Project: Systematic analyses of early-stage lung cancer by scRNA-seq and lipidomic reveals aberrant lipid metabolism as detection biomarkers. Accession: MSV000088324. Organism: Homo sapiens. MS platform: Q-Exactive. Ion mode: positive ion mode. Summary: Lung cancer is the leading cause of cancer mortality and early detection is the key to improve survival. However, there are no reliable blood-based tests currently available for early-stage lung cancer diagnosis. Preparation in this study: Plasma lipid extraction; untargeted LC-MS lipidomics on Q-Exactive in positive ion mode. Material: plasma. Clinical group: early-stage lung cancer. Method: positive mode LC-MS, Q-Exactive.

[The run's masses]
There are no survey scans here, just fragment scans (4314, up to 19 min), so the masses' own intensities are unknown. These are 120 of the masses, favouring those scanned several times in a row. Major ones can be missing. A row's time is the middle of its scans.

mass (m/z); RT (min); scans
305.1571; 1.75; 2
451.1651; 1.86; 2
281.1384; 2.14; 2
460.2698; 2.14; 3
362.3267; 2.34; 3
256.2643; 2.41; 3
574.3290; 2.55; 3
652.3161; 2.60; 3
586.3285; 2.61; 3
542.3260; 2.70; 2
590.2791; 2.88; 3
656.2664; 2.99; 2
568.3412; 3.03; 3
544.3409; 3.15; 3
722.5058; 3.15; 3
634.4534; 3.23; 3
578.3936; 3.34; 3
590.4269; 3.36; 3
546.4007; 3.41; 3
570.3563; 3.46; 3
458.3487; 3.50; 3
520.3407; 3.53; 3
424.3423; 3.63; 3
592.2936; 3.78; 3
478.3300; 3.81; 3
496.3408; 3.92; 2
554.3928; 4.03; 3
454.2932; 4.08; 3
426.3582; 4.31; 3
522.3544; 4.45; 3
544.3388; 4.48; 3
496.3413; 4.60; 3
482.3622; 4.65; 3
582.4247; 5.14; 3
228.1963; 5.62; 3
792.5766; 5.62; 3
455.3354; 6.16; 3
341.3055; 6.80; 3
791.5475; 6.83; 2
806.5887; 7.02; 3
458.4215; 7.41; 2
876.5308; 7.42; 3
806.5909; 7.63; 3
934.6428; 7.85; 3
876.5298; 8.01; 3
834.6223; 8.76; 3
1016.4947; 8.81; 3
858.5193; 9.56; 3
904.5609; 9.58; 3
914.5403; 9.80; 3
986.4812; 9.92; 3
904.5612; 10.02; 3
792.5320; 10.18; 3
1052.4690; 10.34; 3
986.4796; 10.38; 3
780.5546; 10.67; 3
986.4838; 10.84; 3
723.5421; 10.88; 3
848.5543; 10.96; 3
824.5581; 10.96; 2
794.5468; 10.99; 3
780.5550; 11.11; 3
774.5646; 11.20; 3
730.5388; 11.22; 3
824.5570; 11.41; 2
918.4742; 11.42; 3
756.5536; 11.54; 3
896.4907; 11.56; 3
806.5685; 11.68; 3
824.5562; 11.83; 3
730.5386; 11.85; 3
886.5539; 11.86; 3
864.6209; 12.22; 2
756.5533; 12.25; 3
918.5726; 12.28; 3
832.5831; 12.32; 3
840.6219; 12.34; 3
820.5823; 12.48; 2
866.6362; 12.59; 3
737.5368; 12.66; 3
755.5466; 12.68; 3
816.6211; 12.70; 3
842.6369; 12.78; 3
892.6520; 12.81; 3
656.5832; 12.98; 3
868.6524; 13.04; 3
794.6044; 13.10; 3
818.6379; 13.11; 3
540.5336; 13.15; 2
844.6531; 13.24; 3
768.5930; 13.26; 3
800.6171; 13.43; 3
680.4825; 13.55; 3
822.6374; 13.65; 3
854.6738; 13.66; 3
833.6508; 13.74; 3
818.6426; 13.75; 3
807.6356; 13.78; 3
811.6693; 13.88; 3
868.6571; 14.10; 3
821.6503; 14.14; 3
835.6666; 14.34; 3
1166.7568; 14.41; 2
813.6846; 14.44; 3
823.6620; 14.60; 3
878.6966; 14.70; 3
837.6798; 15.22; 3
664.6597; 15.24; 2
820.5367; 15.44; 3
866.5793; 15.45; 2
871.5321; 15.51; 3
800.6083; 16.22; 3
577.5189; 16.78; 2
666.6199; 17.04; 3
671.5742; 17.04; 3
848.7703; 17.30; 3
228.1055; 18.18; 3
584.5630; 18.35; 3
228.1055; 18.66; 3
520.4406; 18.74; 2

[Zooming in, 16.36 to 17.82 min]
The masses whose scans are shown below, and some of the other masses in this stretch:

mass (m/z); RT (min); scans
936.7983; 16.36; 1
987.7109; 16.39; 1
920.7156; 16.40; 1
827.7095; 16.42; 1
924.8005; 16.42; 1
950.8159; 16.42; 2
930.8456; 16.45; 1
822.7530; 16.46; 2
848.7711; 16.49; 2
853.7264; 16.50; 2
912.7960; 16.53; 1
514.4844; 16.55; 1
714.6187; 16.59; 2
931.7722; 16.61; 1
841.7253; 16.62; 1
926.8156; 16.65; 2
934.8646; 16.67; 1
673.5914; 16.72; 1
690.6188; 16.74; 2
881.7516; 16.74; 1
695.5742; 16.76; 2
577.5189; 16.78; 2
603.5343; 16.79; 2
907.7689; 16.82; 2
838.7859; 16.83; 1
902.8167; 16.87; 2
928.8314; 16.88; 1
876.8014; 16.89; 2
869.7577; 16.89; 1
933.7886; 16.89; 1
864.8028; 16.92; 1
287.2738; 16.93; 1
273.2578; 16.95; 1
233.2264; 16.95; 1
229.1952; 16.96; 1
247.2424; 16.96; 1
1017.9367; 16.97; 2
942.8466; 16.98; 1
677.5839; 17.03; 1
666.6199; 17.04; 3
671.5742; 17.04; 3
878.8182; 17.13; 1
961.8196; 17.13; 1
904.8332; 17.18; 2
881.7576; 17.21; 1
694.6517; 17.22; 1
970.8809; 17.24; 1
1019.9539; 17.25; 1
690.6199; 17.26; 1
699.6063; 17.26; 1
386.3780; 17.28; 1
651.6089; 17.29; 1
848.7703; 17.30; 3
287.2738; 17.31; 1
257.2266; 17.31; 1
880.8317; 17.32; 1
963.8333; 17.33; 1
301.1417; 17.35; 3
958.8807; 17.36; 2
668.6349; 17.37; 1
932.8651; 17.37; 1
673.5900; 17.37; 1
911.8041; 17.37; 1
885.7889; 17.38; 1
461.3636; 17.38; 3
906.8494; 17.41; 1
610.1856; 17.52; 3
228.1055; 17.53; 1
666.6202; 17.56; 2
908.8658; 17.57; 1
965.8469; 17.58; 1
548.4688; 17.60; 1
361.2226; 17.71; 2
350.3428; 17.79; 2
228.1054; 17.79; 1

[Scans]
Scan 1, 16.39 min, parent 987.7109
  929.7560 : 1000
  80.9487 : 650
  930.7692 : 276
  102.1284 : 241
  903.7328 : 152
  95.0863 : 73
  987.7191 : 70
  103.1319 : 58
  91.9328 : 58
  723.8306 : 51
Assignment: By mass alone: 102.1284 C6H16N+, 95.0863 C7H11+. No formula scored well. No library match.

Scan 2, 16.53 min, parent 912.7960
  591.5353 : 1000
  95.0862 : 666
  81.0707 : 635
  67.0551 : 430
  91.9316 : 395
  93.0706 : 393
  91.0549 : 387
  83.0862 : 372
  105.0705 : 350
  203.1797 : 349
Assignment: Likely formula C58H102O6 ([M+NH4]+, ion C58H106NO6+). Class: Glycerolipids.
Peak assignments:
  591.5353 C38H71O4+
  203.1797 C15H23+
  105.0705 C8H9+
  95.0862 C7H11+
  93.0706 C7H9+
  91.0549 C7H7+
  83.0862 C6H11+
  81.0707 C6H9+
  67.0551 C5H7+

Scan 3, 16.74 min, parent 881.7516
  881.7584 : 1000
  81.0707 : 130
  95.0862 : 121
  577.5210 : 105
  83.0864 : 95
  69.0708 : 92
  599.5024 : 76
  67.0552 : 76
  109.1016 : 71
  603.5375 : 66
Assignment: Likely formula C55H102O6 ([M+Na]+, ion C55H102NaO6+). Class: Glycerolipids.
Peak assignments:
  881.7584 C55H102NaO6+ precursor
  599.5024 C37H68NaO4+
  109.1016 C8H13+
  95.0862 C7H11+
  83.0864 C6H11+
  81.0707 C6H9+
  69.0708 C5H9+
  67.0552 C5H7+

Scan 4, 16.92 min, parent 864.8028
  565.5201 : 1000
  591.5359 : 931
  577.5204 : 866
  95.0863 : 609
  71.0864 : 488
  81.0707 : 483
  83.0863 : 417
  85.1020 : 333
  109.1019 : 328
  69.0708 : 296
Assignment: Lipid: TG 51:1 (C54H102O6, [M+NH4]+).
Peak assignments:
  591.5359 C38H71O4+
  577.5204 C37H69O4+
  565.5201 C36H69O4+
  109.1019 C8H13+
  95.0863 C7H11+
  85.1020 C6H13+
  83.0863 C6H11+
  81.0707 C6H9+
  71.0864 C5H11+
  69.0708 C5H9+

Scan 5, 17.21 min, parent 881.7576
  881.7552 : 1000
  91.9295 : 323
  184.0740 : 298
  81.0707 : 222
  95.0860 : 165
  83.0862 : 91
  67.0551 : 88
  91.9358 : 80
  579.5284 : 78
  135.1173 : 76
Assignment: By mass alone: 135.1173 C10H15+, 95.0860 C7H11+, 83.0862 C6H11+, 81.0707 C6H9+, 67.0551 C5H7+. No formula scored well. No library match.

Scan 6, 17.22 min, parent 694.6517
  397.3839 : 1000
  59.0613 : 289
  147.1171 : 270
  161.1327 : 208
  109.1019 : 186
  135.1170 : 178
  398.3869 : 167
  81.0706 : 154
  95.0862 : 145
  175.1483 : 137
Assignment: Likely formula C47H80O2 ([M+NH4]+, ion C47H84NO2+). Class: Steroids and steroid derivatives.
Structure candidates for C47H80O2 [M+NH4]+, most likely first:
  CCCCCCCCC=CCC=CCCCCC(=O)OC1CCC2(C)C(=CCC3C2CCC2(C)C(C(C)CCC(CC)C(C)C)CCC32)C1 (in silico), p=0.11
  CCCCCCCCCC=CC=CCCCCCC(=O)OC1CCC2(C)C(=CCC3C2CCC2(C)C(C(C)CCC(C)C(C)C)CCC32)C1, p=0.03
  CCCCCC1CC1CC1CC1CCCCCCCC(=O)OC1CCC2(C)C(=CCC3C2CCC2(C)C(C(C)CCCC(C)C)CCC32)C1, p=0.03
  other, p=0.83
Peak assignments:
  397.3839 C29H49+
  175.1483 C13H19+
  161.1327 C12H17+
  147.1171 C11H15+
  135.1170 C10H15+
  109.1019 C8H13+
  95.0862 C7H11+
  81.0706 C6H9+

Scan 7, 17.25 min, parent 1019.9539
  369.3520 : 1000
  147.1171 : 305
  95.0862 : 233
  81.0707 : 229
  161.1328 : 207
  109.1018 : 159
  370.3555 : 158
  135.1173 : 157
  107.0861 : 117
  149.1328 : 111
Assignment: By mass alone: 161.1328 C12H17+, 149.1328 C11H17+, 147.1171 C11H15+, 135.1173 C10H15+, 109.1018 C8H13+, 107.0861 C8H11+, 95.0862 C7H11+, 81.0707 C6H9+. No formula scored well. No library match.

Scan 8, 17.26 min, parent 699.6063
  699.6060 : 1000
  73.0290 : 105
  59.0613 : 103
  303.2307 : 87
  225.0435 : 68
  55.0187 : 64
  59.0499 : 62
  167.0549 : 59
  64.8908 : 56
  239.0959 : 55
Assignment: Appears at about the same time as scan 6, and the two masses fit one molecule, C47H80O2, as [M+NH4]+ there and [M+Na]+ here. So this ion is probably C47H80NaO2+.

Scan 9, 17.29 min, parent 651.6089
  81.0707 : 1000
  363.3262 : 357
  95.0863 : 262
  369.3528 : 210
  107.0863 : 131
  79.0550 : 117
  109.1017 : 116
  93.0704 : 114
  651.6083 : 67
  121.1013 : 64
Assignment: A weak lead: CE 18:1, C45H78O2, [M+H]+.
Peak assignments:
  651.6083 C45H79O2+ precursor
  369.3528 C27H45+
  363.3262 C24H43O2+
  121.1013 C9H13+
  109.1017 C8H13+
  107.0863 C8H11+
  95.0863 C7H11+
  93.0704 C7H9+
  81.0707 C6H9+
  79.0550 C6H7+

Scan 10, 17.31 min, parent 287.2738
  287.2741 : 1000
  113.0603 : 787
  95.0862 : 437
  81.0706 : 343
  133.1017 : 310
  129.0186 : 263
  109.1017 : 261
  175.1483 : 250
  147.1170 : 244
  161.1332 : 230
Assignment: The ion is C21H35+.
Peak assignments:
  287.2741 C21H35+ precursor
  175.1483 C13H19+ (C8H16 lost)
  161.1332 C12H17+ (C9H18 lost)
  147.1170 C11H15+ (C10H20 lost)
  133.1017 C10H13+ (C11H22 lost)
  109.1017 C8H13+ (C13H22 lost)
  95.0862 C7H11+ (C14H24 lost)
  81.0706 C6H9+

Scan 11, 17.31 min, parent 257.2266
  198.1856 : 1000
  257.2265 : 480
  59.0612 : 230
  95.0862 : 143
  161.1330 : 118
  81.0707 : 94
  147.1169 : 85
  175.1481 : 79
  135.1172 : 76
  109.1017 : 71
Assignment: The ion is C19H29+. Much of the strong signal is not assigned to this ion.

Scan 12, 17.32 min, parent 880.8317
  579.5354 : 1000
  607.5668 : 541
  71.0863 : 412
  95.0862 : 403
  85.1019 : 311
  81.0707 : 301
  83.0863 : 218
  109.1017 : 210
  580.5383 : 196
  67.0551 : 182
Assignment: Level 3: TG 52:0 | C55H106O6 | [M+NH4]+.
Peak assignments:
  607.5668 C39H75O4+
  579.5354 C37H71O4+
  109.1017 C8H13+
  95.0862 C7H11+
  85.1019 C6H13+
  83.0863 C6H11+
  81.0707 C6H9+
  71.0863 C5H11+
  67.0551 C5H7+

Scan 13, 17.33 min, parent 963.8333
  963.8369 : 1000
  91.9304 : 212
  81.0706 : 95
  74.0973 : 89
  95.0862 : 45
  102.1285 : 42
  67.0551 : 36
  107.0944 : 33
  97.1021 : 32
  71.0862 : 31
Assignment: The ion is C61H112NaO6+. Another ion of the same compound would help confirm this.

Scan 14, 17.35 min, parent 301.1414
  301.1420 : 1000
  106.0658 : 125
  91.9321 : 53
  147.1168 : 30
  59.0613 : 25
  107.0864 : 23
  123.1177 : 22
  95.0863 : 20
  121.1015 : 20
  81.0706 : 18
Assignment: Best ion formula, uncertain: C16H22NaO4+. This scan alone may not settle the call.

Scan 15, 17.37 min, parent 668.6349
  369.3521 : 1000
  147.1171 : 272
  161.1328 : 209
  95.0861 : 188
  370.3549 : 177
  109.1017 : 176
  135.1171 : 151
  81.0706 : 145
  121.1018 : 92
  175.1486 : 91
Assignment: Appears at about the same time as scan 9, and the two masses fit one molecule, C45H78O2, as [M+H]+ there and [M+NH4]+ here. CE 18:1, C45H78O2, [M+NH4]+; cholesteryl ester by its class-specific fragments.
Peak assignments:
  369.3521 C27H45+
  175.1486 C13H19+
  161.1328 C12H17+
  147.1171 C11H15+
  135.1171 C10H15+
  121.1018 C9H13+
  109.1017 C8H13+
  95.0861 C7H11+
  81.0706 C6H9+

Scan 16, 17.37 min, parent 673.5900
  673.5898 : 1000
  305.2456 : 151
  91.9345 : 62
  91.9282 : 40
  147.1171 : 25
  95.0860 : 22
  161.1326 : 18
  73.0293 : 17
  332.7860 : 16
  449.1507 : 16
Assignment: Appears at about the same time as scan 15, and the two masses fit one molecule, C45H78O2, as [M+NH4]+ there and [M+Na]+ here. That would make the ion C45H78NaO2+.
Peak assignments:
  673.5898 C45H78NaO2+ precursor
  305.2456 C18H34NaO2+
  161.1326 C12H17+
  147.1171 C11H15+
  95.0860 C7H11+
  73.0293 C3H5O2+

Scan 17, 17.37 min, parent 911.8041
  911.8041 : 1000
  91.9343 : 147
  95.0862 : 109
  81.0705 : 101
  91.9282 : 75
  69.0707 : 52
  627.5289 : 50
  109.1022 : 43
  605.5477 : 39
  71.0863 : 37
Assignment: The ion is C57H108NaO6+. Class: Glycerolipids.
Peak assignments:
  911.8041 C57H108NaO6+ precursor
  605.5477 C37H74NaO4+
  109.1022 C8H13+
  95.0862 C7H11+
  81.0705 C6H9+
  71.0863 C5H11+
  69.0707 C5H9+

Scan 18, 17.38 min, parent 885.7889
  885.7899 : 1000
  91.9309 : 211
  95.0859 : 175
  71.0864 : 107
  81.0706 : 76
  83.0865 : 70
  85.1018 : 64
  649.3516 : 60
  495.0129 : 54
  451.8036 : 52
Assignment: Appears at about the same time as scan 12, and the two masses fit one molecule, C55H106O6, as [M+NH4]+ there and [M+Na]+ here. That would make the ion C55H106NaO6+.
Peak assignments:
  885.7899 C55H106NaO6+ precursor
  95.0859 C7H11+
  85.1018 C6H13+
  83.0865 C6H11+
  81.0706 C6H9+
  71.0864 C5H11+

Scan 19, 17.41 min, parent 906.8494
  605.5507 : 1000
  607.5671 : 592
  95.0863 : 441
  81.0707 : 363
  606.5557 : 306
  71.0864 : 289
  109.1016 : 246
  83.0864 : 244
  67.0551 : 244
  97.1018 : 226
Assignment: [M+NH4]+ of TG 54:1, C57H108O6 (rule-based lipid annotation).
Peak assignments:
  607.5671 C39H75O4+
  605.5507 C39H73O4+
  109.1016 C8H13+
  97.1018 C7H13+
  95.0863 C7H11+
  83.0864 C6H11+
  81.0707 C6H9+
  71.0864 C5H11+
  67.0551 C5H7+

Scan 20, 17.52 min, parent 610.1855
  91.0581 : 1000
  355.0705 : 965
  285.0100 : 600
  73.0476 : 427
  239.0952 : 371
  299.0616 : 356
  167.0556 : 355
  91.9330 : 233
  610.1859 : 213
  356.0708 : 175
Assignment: Likely siloxane background ion.

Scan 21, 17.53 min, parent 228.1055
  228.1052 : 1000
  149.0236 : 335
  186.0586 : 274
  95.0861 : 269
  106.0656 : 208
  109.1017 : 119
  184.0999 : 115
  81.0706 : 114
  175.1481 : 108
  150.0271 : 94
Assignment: Best ion formula, uncertain: C11H18NO2S+. This spectrum alone may not be enough to confirm it.
Peak assignments:
  228.1052 C11H18NO2S+ precursor
  186.0586 C8H12NO2S+ (C3H6 lost)
  109.1017 C8H13+ (C3H5NO2S lost)
  106.0656 C7H8N+ (C4H10O2S lost)
  95.0861 C7H11+ (C4H7NO2S lost)
  81.0706 C6H9+ (C5H9NO2S lost)

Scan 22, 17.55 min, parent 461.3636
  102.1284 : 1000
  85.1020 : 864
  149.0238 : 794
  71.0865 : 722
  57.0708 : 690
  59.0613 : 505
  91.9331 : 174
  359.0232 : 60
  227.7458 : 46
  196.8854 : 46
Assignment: The ion is C29H49O4+. Class: Benzene and substituted derivatives.
Peak assignments:
  149.0238 C8H5O3+
  85.1020 C6H13+
  71.0865 C5H11+
  57.0708 C4H9+

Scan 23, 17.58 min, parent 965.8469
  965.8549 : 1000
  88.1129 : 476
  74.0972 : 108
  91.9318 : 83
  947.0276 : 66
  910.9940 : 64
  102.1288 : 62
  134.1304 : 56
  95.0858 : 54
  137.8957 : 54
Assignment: The ion is C61H114NaO6+. Another ion of the same compound would help confirm this.

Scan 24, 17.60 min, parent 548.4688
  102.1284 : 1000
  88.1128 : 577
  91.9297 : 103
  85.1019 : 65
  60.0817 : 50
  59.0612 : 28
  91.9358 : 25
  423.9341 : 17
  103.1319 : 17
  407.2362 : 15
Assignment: By mass alone: 102.1284 C6H16N+, 88.1128 C5H14N+, 85.1019 C6H13+, 60.0817 C3H10N+. Candidate ion formulas, none certain: C34H62NO4+, score 0.71. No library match.

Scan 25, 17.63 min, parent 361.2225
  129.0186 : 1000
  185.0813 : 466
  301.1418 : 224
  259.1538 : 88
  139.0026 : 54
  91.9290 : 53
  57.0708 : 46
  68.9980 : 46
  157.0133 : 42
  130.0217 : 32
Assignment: Likely Tributyl citrate, CCCCOC(=O)CC(O)(CC(=O)OCCCC)C(=O)OCCCC or a close isomer (C18H32O7, [M+H]+). Class: Carboxylic acids and derivatives.
Structure candidates for C18H32O7 [M+H]+, most likely first:
  Tributyl citrate, CCCCOC(=O)CC(O)(CC(=O)OCCCC)C(=O)OCCCC, p=0.40
  tris(2-methylpropyl) 2-hydroxypropane-1,2,3-tricarboxylate, CC(C)COC(=O)CC(O)(CC(=O)OCC(C)C)C(=O)OCC(C)C, p=0.05
  other, p=0.55
Peak assignments:
  259.1538 C13H23O5+ (C5H10O2 lost)
  185.0813 C9H13O4+ (C9H20O3 lost)
  157.0133 C6H5O5+
  129.0186 C5H5O4+
  68.9980 C3HO2+
  57.0708 C4H9+

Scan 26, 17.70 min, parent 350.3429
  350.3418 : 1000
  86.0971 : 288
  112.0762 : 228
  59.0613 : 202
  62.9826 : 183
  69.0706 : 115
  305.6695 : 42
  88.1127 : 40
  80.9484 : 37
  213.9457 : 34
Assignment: Likely formula C23H43NO ([M+H]+, ion C23H44NO+). Class: Piperidines.
Peak assignments:
  350.3418 C23H44NO+ precursor
  112.0762 C6H10NO+
  88.1127 C5H14N+
  86.0971 C5H12N+
  69.0706 C5H9+

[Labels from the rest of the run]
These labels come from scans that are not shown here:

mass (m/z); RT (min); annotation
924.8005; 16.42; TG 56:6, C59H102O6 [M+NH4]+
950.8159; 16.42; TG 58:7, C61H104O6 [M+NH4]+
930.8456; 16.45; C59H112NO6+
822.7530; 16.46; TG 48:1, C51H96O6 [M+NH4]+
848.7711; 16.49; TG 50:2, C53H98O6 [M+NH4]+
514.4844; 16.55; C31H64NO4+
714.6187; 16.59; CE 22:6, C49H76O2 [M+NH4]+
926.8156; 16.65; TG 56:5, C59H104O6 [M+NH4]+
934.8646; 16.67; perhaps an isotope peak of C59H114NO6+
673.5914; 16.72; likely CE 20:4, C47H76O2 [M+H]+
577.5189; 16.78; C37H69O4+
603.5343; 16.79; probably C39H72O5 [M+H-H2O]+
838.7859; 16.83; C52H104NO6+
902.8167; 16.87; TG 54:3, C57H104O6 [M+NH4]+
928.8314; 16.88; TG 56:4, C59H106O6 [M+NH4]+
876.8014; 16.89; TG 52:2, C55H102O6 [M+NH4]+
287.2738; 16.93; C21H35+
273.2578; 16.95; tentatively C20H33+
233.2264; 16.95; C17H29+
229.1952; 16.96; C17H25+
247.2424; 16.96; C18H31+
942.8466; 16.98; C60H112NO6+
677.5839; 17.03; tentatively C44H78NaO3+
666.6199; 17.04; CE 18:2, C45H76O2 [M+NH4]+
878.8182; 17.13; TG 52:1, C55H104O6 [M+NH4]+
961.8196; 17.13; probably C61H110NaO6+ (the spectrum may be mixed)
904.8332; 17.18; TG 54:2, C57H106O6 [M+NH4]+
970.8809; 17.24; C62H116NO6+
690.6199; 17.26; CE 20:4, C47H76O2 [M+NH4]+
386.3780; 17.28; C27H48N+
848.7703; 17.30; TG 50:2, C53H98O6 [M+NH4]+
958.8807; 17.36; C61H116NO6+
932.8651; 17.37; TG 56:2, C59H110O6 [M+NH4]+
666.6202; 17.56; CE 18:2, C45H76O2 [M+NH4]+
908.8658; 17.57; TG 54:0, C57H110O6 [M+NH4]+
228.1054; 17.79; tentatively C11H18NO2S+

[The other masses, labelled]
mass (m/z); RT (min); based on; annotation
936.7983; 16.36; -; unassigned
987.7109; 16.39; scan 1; unassigned
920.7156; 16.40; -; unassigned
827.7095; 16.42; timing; probably [M+Na]+ of the molecule that gives 822.7530 (TG 48:1)
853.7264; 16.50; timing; probably [M+Na]+ of the molecule that gives 848.7711 (TG 50:2)
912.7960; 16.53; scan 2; probably C58H102O6 [M+NH4]+
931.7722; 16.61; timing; probably [M+Na]+ of the molecule that gives 926.8156 (TG 56:5)
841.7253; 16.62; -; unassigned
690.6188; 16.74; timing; probably [M+NH4]+ of the molecule that gives 673.5914 (likely CE 20:4)
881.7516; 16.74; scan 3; probably C55H102O6 [M+Na]+
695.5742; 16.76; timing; probably [M+Na]+ of the molecule that gives 673.5914 (likely CE 20:4)
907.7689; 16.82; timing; probably [M+Na]+ of the molecule that gives 902.8167 (TG 54:3)
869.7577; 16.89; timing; probably [M+Na]+ of the molecule that gives 864.8028 (TG 51:1)
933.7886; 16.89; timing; probably [M+Na]+ of the molecule that gives 928.8314 (TG 56:4)
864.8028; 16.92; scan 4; TG 51:1, C54H102O6 [M+NH4]+
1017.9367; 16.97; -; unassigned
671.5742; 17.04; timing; probably [M+Na]+ of the molecule that gives 666.6199 (CE 18:2)
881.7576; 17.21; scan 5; unassigned
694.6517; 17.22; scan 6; probably C47H80O2 [M+NH4]+
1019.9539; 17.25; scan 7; unassigned
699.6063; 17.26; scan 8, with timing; probably [M+Na]+ of the molecule that gives 694.6517 (C47H80O2)
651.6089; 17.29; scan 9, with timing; probably [M+H]+ of the molecule that gives 668.6349 (CE 18:1)
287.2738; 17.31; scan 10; C21H35+
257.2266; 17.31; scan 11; probably C19H29+ (the spectrum may be mixed)
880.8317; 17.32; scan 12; TG 52:0, C55H106O6 [M+NH4]+
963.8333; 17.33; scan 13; probably C61H112NaO6+
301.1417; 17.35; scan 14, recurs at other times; tentatively C16H22NaO4+ (perhaps background, or a peak's tail)
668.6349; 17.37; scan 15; CE 18:1, C45H78O2 [M+NH4]+
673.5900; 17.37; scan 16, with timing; probably [M+Na]+ of the molecule that gives 668.6349 (CE 18:1)
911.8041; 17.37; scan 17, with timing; probably [M+Na]+ of the molecule that gives 906.8494 (TG 54:1)
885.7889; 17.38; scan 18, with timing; probably [M+Na]+ of the molecule that gives 880.8317 (TG 52:0)
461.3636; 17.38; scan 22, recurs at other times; C29H49O4+ (perhaps background, or a peak's tail)
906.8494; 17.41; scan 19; TG 54:1, C57H108O6 [M+NH4]+
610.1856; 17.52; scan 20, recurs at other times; probably a siloxane background ion (perhaps background, or a peak's tail)
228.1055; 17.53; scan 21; tentatively C11H18NO2S+
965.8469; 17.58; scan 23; probably C61H114NaO6+
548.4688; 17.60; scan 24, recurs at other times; unassigned (perhaps background, or a peak's tail)
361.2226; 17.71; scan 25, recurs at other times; likely Tributyl citrate or an isomer, C18H32O7 [M+H]+, usually a lab contaminant (perhaps background, or a peak's tail)
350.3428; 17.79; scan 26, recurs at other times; probably C23H43NO [M+H]+ (perhaps background, or a peak's tail)

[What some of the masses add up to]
- At 16.46 min, 2 masses probably come from one molecule, TG 48:1 (C51H96O6): 822.7530 [M+NH4]+ and 827.7095 [M+Na]+.
- At 16.49 min, 2 masses probably come from one molecule, TG 50:2 (C53H98O6): 848.7711 [M+NH4]+ and 853.7264 [M+Na]+.
- At 16.65 min, 2 masses probably come from one molecule, TG 56:5 (C59H104O6): 926.8156 [M+NH4]+ and 931.7722 [M+Na]+.
- At 16.72 min, 3 masses probably come from one molecule, likely CE 20:4 (C47H76O2): 673.5914 [M+H]+, 695.5742 [M+Na]+ and 690.6188 [M+NH4]+.
- At 16.87 min, 2 masses probably come from one molecule, TG 54:3 (C57H104O6): 902.8167 [M+NH4]+ and 907.7689 [M+Na]+.
- At 16.88 min, 2 masses probably come from one molecule, TG 56:4 (C59H106O6): 928.8314 [M+NH4]+ and 933.7886 [M+Na]+.
- At 16.92 min, 2 masses probably come from one molecule, TG 51:1 (C54H102O6): 864.8028 [M+NH4]+ and 869.7577 [M+Na]+.
- At 17.04 min, 2 masses probably come from one molecule, CE 18:2 (C45H76O2): 666.6199 [M+NH4]+ and 671.5742 [M+Na]+.
- At 17.22 min, 2 masses probably come from one molecule, C47H80O2: 694.6517 [M+NH4]+ and 699.6063 [M+Na]+.
- At 17.32 min, 2 masses probably come from one molecule, TG 52:0 (C55H106O6): 880.8317 [M+NH4]+ and 885.7889 [M+Na]+.
- At 17.37 min, 3 masses probably come from one molecule, CE 18:1 (C45H78O2): 668.6349 [M+NH4]+, 651.6089 [M+H]+ and 673.5900 [M+Na]+.
- At 17.41 min, 2 masses probably come from one molecule, TG 54:1 (C57H108O6): 906.8494 [M+NH4]+ and 911.8041 [M+Na]+.